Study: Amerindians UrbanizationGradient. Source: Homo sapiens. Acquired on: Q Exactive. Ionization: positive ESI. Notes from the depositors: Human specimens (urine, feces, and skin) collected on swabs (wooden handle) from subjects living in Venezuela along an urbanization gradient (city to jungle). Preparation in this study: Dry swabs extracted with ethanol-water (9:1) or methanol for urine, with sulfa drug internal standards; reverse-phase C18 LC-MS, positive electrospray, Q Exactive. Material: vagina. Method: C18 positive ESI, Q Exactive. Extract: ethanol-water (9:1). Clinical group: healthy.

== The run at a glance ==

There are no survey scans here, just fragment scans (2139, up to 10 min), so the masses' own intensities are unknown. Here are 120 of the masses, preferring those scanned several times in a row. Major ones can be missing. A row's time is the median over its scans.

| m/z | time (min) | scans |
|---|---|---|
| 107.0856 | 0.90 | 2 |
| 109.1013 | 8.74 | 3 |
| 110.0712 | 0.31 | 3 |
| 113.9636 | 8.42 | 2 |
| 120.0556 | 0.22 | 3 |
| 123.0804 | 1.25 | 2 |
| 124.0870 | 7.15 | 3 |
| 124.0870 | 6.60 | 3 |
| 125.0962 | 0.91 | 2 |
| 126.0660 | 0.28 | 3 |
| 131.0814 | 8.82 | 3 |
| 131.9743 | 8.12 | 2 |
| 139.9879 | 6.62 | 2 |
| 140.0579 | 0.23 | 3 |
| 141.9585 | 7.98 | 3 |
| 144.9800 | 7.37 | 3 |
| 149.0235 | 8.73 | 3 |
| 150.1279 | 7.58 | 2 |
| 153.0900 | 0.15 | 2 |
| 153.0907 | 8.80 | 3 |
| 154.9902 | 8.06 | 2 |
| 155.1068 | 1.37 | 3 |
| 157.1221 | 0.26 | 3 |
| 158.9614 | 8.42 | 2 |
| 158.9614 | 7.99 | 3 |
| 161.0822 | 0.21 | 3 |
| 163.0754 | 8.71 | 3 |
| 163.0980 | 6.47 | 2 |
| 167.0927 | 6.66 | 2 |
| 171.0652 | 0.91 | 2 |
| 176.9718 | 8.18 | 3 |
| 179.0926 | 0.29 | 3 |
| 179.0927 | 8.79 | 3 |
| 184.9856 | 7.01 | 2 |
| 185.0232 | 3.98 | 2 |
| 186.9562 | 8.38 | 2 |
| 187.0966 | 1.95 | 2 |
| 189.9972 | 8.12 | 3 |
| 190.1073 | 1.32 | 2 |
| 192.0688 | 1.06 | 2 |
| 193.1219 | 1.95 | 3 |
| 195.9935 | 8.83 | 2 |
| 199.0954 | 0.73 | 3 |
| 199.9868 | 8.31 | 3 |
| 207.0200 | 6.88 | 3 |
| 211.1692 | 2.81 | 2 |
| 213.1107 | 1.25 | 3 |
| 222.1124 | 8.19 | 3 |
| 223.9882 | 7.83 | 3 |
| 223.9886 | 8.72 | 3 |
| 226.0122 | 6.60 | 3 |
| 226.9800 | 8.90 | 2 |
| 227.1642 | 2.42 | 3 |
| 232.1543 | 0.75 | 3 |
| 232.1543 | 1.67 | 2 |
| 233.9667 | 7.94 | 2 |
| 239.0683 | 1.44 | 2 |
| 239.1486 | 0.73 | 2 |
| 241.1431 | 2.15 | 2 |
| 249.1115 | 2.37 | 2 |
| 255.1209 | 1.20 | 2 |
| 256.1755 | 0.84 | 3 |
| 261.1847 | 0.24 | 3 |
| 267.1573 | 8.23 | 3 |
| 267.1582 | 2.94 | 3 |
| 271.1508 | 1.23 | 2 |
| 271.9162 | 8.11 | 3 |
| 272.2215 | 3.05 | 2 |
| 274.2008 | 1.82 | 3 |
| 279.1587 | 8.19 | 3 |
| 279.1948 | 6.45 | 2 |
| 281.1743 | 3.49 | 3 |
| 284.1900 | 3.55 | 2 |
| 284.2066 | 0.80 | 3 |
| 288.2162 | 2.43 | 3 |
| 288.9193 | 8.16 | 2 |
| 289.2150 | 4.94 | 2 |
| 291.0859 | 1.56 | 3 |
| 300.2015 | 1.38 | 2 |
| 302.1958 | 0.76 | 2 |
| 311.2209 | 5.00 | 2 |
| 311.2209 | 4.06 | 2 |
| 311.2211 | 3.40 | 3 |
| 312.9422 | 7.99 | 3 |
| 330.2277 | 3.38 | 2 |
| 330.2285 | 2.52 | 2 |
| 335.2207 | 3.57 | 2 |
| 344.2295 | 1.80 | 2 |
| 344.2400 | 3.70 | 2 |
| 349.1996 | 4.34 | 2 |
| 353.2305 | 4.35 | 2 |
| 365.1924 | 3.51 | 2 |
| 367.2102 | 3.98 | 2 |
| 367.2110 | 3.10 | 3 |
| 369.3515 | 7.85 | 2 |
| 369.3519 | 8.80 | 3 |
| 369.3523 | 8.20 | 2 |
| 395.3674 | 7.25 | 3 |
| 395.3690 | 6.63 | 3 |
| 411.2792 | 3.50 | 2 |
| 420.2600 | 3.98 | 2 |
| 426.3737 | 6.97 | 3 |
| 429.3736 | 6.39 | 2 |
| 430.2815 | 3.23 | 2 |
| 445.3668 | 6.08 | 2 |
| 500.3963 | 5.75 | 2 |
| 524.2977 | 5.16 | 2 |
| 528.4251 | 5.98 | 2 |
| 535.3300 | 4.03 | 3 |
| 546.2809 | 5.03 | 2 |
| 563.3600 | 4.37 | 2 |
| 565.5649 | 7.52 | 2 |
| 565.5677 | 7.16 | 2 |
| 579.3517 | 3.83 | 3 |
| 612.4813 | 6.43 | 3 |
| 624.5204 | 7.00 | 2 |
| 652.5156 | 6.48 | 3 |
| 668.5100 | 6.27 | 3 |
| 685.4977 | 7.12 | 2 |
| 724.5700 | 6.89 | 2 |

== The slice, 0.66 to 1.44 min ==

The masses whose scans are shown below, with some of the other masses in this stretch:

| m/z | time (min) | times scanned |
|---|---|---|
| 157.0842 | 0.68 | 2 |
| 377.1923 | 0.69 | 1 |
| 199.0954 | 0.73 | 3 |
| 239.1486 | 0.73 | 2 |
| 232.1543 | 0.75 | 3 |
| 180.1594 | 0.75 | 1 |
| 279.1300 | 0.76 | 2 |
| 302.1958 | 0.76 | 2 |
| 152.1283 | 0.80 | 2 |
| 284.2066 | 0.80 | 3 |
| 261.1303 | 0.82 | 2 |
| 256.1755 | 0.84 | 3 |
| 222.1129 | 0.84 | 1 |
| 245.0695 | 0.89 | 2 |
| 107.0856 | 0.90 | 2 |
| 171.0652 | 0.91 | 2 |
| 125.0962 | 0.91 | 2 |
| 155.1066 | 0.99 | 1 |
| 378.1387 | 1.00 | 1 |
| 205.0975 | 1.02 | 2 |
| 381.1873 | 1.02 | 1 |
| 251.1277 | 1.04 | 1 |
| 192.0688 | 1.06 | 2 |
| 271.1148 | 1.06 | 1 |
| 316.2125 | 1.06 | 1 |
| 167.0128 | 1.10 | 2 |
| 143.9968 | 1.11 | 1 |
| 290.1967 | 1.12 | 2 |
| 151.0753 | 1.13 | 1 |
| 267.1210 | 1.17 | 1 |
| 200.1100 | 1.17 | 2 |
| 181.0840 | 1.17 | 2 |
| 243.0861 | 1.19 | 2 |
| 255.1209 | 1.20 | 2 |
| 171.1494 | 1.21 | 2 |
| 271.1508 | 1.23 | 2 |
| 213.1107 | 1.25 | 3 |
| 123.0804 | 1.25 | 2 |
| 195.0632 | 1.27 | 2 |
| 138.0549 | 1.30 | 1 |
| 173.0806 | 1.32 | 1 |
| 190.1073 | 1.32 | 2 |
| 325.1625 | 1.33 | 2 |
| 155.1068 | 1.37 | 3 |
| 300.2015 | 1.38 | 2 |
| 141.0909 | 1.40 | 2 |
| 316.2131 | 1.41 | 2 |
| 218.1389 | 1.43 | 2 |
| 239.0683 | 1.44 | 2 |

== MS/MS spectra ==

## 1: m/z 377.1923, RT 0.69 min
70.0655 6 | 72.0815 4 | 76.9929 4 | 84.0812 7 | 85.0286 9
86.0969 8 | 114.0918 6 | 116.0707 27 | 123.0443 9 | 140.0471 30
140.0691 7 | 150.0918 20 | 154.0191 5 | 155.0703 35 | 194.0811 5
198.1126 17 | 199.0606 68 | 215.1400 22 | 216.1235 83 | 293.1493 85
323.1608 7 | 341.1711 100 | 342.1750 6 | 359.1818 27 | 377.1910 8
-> C16H29N2O8+; most likely C16H28N2O8 as [M+H]+. No structure assigned. (p = 0.87). Likely class: Carboxylic acids and derivatives.
Assigned peaks: m/z 70.0655 C4H8N+; m/z 72.0815 C4H10N+; m/z 84.0812 C5H10N+; m/z 85.0286 C4H5O2+; m/z 86.0969 C5H12N+; m/z 114.0918 C6H12NO+; m/z 116.0707 C5H10NO2+; m/z 123.0443 C7H7O2+; m/z 140.0471 C7H8O3+•; m/z 150.0918 C9H12NO+; m/z 155.0703 C8H11O3+; m/z 194.0811 C10H12NO3+; m/z 198.1126 C10H16NO3+; m/z 199.0606 C9H11O5+; m/z 215.1400 C10H19N2O3+; m/z 216.1235 C10H18NO4+; m/z 293.1493 C15H21N2O4+; m/z 323.1608 C16H23N2O5+ (loss of 3 H2O); m/z 341.1711 C16H25N2O6+ (loss of 2 H2O); m/z 359.1818 C16H27N2O7+ (loss of H2O); m/z 377.1910 C16H29N2O8+ (precursor)
Candidates for C16H28N2O8 [M+H]+, with the chance of each: CC(C)C(NCC(=O)C(O)C(O)C(O)CO)C(=O)N1CCCC1C(=O)O (in silico) 0.09; CC(C)C(NCC1(O)OC(CO)C(O)C1O)C(=O)N1CCCC1C(=O)O (in silico) 0.05; something else 0.86

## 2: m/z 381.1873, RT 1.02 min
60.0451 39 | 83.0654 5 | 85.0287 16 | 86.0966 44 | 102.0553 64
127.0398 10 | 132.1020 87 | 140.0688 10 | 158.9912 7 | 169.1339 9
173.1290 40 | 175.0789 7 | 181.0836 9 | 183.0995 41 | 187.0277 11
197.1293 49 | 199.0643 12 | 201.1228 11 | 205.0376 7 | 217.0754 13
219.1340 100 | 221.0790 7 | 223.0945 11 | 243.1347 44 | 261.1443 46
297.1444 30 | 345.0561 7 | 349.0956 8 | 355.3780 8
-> C15H29N2O9+; most likely C15H28N2O9 as [M+H]+. No structure assigned. (p = 0.85).
Assigned peaks: m/z 60.0451 C2H6NO+; m/z 85.0287 C4H5O2+; m/z 86.0966 C5H12N+; m/z 102.0553 C4H8NO2+; m/z 127.0398 C6H7O3+; m/z 132.1020 C6H14NO2+; m/z 169.1339 C9H17N2O+; m/z 173.1290 C8H17N2O2+; m/z 197.1293 C10H17N2O2+; m/z 201.1228 C9H17N2O3+; m/z 219.1340 C9H19N2O4+; m/z 243.1347 C11H19N2O4+; m/z 261.1443 C11H21N2O5+; m/z 297.1444 C14H21N2O5+

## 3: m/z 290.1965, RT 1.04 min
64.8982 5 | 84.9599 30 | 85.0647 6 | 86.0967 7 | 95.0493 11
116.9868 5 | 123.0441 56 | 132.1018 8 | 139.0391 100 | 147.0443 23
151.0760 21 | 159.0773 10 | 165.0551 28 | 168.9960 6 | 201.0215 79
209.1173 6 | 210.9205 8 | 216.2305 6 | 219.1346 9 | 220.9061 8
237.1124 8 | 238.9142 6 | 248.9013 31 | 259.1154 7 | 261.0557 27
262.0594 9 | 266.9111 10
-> Small ions: 86.0967 C5H12N+.

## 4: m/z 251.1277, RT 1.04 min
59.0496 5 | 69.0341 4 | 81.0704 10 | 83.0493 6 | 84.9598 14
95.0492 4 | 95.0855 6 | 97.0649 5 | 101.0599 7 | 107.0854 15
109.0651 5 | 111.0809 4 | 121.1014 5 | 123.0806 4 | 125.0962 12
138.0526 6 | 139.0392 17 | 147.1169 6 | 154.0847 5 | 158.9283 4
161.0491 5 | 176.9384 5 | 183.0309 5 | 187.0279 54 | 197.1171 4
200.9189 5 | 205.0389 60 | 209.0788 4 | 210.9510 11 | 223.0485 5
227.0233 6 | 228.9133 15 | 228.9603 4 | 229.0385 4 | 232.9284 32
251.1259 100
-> Small ions: 147.1169 C11H15+, 139.0392 C7H7O3+, 111.0809 C7H11O+, 109.0651 C7H9O+, 107.0854 C8H11+, 101.0599 C5H9O2+, 97.0649 C6H9O+, 95.0855 C7H11+, 83.0493 C5H7O+, 81.0704 C6H9+, 69.0341 C4H5O+, 59.0496 C3H7O+.

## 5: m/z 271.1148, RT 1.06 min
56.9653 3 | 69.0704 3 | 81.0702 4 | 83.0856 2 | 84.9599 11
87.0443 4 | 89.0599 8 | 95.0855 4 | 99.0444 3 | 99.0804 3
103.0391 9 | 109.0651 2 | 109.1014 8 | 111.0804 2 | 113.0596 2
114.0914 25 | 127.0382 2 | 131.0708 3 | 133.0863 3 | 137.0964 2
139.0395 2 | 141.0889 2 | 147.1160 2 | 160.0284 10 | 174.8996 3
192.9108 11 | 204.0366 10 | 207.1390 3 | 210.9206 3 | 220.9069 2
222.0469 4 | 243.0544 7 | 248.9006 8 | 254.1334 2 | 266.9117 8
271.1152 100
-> Tentative composition C11H20NaO6+.

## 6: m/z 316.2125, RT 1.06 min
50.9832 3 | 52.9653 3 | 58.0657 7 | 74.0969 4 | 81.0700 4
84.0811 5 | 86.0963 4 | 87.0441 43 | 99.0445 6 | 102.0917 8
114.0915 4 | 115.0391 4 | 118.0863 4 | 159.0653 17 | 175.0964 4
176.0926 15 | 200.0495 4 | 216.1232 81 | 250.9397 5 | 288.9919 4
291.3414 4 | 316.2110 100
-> Tentatively COC(=O)CCC(=O)OCCN1C(C)(C)CC(O)CC1(C)C (C16H29NO5, [M+H]+). (p = 0.59).
Assigned peaks: m/z 58.0657 C3H8N+; m/z 74.0969 C4H12N+; m/z 81.0700 C6H9+; m/z 84.0811 C5H10N+; m/z 86.0963 C5H12N+; m/z 87.0441 C4H7O2+; m/z 99.0445 C5H7O2+; m/z 102.0917 C5H12NO+; m/z 114.0915 C6H12NO+; m/z 115.0391 C5H7O3+; m/z 118.0863 C5H12NO2+; m/z 159.0653 C7H11O4+; m/z 175.0964 C8H15O4+; m/z 176.0926 C7H14NO4+; m/z 216.1232 C10H18NO4+; m/z 316.2110 C16H30NO5+ (precursor)
Candidates for C16H29NO5 [M+H]+, with the chance of each: COC(=O)CCC(=O)OCCN1C(C)(C)CC(O)CC1(C)C 0.59; C=C(CC(=O)OC)OOCCN1C(C)(C)CC(O)CC1(C)C 0.06; COC(=O)CCC(=O)OCCN1C(C)(C)CCC(O)C1(C)C 0.03; something else 0.32

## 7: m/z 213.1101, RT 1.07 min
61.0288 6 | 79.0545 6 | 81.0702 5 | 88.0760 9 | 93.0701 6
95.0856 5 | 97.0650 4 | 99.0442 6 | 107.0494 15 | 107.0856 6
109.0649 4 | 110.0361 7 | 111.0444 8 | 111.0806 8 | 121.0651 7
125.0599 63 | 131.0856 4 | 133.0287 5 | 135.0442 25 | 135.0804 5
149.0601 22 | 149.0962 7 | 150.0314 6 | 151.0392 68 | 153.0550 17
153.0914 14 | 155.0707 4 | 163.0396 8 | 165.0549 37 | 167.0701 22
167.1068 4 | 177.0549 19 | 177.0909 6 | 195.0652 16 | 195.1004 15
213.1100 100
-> Tentative composition C9H18NaO4+. This spectrum alone may not be enough to confirm it. Much of the strong signal is not assigned to this ion.

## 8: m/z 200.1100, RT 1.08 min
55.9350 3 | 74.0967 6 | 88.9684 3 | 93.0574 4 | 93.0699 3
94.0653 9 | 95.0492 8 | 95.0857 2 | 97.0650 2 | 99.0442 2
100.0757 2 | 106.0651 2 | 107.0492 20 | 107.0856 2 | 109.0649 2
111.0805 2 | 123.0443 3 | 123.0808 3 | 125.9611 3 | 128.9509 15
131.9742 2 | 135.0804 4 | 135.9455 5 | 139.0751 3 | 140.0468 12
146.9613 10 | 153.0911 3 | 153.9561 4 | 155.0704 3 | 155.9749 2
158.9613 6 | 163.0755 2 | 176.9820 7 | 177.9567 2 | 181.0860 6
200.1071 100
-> Small ions: 111.0805 C7H11O+, 109.0649 C7H9O+, 107.0856 C8H11+, 97.0650 C6H9O+, 95.0857 C7H11+, 95.0492 C6H7O+, 94.0653 C6H8N+, 93.0699 C7H9+, 74.0967 C4H12N+.

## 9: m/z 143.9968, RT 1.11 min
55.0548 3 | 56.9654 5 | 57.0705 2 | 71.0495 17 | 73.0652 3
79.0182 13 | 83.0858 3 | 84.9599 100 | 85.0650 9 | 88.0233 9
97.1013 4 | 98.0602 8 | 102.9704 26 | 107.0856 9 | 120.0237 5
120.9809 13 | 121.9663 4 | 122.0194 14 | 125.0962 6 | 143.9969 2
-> Reads as calcium adduct ion (CaC3H6NO3+). (p = 0.54)

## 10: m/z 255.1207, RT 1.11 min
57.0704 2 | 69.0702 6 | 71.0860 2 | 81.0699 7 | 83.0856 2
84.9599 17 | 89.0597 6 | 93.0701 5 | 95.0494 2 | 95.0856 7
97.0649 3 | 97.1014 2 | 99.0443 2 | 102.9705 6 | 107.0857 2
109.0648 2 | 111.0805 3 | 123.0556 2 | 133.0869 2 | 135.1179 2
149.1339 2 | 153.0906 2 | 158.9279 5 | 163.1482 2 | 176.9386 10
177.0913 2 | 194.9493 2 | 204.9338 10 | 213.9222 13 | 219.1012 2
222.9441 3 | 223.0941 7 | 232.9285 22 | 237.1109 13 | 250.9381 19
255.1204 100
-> Tentative composition C11H20NaO5+.

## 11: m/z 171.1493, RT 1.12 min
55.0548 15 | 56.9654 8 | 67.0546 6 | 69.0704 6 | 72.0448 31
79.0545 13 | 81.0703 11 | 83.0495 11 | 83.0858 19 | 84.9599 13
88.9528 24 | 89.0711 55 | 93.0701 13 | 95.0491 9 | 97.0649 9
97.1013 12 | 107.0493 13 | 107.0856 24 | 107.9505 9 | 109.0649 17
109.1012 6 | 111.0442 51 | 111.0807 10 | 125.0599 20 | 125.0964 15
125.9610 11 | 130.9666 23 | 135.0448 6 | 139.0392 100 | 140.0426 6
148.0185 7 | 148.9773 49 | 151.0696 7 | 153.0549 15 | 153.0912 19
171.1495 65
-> Tentative composition C9H19N2O+. Much of the strong signal is not assigned to this ion.

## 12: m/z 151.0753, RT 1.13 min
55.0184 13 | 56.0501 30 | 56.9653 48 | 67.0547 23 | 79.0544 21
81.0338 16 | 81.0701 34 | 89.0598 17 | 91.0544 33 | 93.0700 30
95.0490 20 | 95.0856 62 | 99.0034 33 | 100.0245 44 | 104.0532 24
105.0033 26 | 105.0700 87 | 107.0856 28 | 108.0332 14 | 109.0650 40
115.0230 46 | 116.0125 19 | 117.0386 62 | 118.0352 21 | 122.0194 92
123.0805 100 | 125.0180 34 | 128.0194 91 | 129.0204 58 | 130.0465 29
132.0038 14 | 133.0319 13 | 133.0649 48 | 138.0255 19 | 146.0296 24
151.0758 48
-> C9H11O2+; most likely C9H10O2 as [M+H]+. No structure assigned.

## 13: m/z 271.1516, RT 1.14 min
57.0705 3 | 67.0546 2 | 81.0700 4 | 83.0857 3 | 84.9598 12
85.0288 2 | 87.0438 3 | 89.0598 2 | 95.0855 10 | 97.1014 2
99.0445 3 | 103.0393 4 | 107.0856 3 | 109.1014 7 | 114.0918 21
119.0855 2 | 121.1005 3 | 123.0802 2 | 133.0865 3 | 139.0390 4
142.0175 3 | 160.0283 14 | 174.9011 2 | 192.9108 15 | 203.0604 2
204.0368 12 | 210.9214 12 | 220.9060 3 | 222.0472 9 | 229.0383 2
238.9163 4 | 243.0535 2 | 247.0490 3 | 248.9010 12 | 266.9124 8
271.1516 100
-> Tentative composition C12H24NaO5+. This scan alone may not settle the call.

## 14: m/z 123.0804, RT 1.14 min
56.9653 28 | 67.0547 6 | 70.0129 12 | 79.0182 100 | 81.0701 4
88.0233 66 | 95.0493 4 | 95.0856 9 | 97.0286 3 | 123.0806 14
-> C8H11O+; most likely C8H10O as [M+H]+. No structure assigned.

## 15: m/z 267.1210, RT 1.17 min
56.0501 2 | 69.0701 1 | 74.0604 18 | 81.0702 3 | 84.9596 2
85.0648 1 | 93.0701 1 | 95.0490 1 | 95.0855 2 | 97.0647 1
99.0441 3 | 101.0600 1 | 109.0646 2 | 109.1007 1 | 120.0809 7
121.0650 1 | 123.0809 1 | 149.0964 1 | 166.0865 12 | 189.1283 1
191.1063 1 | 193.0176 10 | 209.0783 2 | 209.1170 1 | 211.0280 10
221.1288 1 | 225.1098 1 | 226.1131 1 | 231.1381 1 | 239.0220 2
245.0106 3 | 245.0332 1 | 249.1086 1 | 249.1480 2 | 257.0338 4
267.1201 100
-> Small ions: 120.0809 C8H10N+, 95.0855 C7H11+, 85.0648 C5H9O+, 81.0702 C6H9+, 74.0604 C3H8NO+, 56.0501 C3H6N+. Often a marker: 120.0809 (phenylalanine immonium); isomers are possible.

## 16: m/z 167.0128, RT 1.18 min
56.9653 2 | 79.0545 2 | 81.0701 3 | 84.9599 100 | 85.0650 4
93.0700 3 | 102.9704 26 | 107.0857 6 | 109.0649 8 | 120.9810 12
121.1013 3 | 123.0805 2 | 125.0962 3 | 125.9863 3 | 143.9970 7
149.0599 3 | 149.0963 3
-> Likely inorganic or metal-containing ion. (p = 0.80)

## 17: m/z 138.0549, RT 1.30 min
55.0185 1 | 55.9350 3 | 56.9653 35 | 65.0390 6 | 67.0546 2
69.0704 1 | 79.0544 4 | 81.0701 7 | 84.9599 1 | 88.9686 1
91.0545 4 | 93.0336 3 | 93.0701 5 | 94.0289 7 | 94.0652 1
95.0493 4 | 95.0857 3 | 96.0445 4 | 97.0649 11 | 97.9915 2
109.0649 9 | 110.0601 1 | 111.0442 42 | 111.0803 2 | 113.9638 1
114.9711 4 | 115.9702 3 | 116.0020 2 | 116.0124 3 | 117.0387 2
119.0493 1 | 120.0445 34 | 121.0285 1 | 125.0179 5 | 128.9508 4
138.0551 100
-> The ion is C7H8NO2+. (p = 0.99).
Assigned peaks: m/z 65.0390 C5H5+ (loss of C2H3NO2); m/z 67.0546 C5H7+ (loss of C2HNO2); m/z 79.0544 C6H7+ (loss of CHNO2); m/z 93.0336 C6H5O+ (loss of CH3NO); m/z 94.0289 C5H4NO+ (loss of C2H4O); m/z 95.0493 C6H7O+ (loss of HNCO); m/z 96.0445 C5H6NO+ (loss of C2H2O); m/z 111.0442 C6H7O2+ (loss of HCN); m/z 120.0445 C7H6NO+ (loss of H2O); m/z 138.0551 C7H8NO2+ (precursor)

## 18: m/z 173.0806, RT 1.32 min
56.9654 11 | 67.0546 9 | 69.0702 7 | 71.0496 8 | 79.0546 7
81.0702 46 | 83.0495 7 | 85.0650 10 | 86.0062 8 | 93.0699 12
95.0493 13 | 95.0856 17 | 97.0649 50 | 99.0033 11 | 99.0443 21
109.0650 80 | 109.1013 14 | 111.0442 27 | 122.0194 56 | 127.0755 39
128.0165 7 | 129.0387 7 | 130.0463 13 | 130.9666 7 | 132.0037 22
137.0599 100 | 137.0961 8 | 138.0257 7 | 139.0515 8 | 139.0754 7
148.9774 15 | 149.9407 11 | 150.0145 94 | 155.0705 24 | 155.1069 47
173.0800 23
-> The ion is C8H13O4+. (p = 0.99).
Assigned peaks: m/z 67.0546 C5H7+; m/z 69.0702 C5H9+; m/z 71.0496 C4H7O+; m/z 79.0546 C6H7+ (loss of C2H6O4); m/z 81.0702 C6H9+ (loss of C2H4O4); m/z 83.0495 C5H7O+ (loss of C3H6O3); m/z 85.0650 C5H9O+ (loss of C3H4O3); m/z 93.0699 C7H9+ (loss of CH4O4); m/z 95.0493 C6H7O+ (loss of C2H6O3); m/z 95.0856 C7H11+ (loss of CH2O4); m/z 97.0649 C6H9O+ (loss of C2H4O3); m/z 99.0443 C5H7O2+ (loss of C3H6O2); m/z 109.0650 C7H9O+ (loss of CH2O2 + H2O); m/z 111.0442 C6H7O2+ (loss of C2H6O2); m/z 127.0755 C7H11O2+ (loss of CH2O2); m/z 137.0599 C8H9O2+ (loss of 2 H2O); m/z 155.0705 C8H11O3+ (loss of H2O); m/z 173.0800 C8H13O4+ (precursor)

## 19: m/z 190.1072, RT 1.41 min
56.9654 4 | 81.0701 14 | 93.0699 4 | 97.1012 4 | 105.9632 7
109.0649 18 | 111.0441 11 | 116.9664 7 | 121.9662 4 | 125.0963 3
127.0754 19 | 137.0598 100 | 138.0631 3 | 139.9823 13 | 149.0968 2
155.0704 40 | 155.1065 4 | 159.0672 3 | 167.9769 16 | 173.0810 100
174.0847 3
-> C8H16NO4+; most likely C8H12O4 as [M+NH4]+. No structure assigned. (p = 0.96).
Assigned peaks: m/z 81.0701 C6H9+; m/z 109.0649 C7H9O+; m/z 111.0441 C6H7O2+; m/z 127.0754 C7H11O2+ (loss of CH5NO2); m/z 137.0598 C8H9O2+ (loss of 2 H2O + NH3); m/z 155.0704 C8H11O3+ (loss of H2O + NH3); m/z 173.0810 C8H13O4+ (loss of NH3)

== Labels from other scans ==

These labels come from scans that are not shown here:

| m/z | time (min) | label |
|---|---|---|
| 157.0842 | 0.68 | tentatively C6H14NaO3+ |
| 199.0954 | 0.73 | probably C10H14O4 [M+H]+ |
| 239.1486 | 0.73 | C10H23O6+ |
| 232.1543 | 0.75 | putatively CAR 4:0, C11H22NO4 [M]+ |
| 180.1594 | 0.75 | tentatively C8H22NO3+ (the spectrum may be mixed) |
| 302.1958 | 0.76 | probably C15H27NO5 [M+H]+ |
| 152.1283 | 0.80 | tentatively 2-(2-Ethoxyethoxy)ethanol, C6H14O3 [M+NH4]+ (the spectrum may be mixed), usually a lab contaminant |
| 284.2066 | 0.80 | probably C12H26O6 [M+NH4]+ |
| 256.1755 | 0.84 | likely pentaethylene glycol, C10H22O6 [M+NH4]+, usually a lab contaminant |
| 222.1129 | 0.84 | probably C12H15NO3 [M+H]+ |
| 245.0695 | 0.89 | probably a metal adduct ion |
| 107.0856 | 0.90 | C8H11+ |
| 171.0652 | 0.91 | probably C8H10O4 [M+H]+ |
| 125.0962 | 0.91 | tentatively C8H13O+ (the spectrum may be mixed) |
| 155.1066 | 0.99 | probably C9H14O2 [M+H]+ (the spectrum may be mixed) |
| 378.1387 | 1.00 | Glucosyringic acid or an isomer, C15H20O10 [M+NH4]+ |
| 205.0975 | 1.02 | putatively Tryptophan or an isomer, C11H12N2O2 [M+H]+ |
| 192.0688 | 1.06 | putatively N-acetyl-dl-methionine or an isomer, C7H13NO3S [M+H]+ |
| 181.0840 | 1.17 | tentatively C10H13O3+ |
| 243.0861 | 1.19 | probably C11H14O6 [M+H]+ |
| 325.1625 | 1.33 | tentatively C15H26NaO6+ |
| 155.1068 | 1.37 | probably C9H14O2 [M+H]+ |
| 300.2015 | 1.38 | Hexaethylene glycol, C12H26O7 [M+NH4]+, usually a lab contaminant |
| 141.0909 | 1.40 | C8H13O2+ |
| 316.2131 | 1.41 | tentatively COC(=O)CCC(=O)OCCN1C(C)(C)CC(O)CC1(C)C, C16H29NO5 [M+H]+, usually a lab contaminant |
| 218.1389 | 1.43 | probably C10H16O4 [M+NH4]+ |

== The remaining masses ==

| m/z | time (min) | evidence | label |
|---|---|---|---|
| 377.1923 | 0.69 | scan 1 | probably C16H28N2O8 [M+H]+ |
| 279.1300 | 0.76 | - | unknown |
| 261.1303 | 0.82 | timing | probably [M+Na]+ of the molecule that gives 256.1755 (likely pentaethylene glycol), usually a lab contaminant |
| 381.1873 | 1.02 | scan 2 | probably C15H28N2O9 [M+H]+ |
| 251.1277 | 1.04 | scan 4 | unknown |
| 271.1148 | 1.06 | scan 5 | tentatively C11H20NaO6+ |
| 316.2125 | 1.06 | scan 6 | tentatively COC(=O)CCC(=O)OCCN1C(C)(C)CC(O)CC1(C)C, C16H29NO5 [M+H]+, usually a lab contaminant |
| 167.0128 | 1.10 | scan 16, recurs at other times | probably an inorganic or metal-containing ion (perhaps background, or a peak's tail) |
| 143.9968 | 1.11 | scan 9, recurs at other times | probably a calcium adduct ion (perhaps background, or a peak's tail) |
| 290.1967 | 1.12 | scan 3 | unknown |
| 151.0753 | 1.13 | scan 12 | probably C9H10O2 [M+H]+ |
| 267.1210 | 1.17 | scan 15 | unknown |
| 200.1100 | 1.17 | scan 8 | unknown |
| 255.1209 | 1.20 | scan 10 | tentatively C11H20NaO5+ |
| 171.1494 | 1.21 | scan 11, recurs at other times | tentatively C9H19N2O+ (the spectrum may be mixed) (perhaps background, or a peak's tail) |
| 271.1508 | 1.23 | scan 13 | tentatively C12H24NaO5+ |
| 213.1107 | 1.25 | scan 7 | tentatively C9H18NaO4+ (the spectrum may be mixed) |
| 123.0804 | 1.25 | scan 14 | probably C8H10O [M+H]+ |
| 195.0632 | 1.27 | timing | probably [M+Na]+ of the molecule that gives 190.1073 (C8H12O4) |
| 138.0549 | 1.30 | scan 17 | C7H8NO2+ |
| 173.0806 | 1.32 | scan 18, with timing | probably [M+H]+ of the molecule that gives 190.1073 (C8H12O4) |
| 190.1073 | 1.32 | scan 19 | probably C8H12O4 [M+NH4]+ |
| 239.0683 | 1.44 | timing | probably [M+K]+ of the molecule that gives 218.1389 (C10H16O4) |

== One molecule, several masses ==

- At 0.84 min, 2 masses probably come from one molecule, likely pentaethylene glycol (C10H22O6), usually a lab contaminant: 256.1755 [M+NH4]+ and 261.1303 [M+Na]+.
- At 1.32 min, 3 masses probably come from one molecule, C8H12O4: 190.1073 [M+NH4]+, 173.0806 [M+H]+ and 195.0632 [M+Na]+.
- At 1.43 min, 2 masses probably come from one molecule, C10H16O4: 218.1389 [M+NH4]+ and 239.0683 [M+K]+.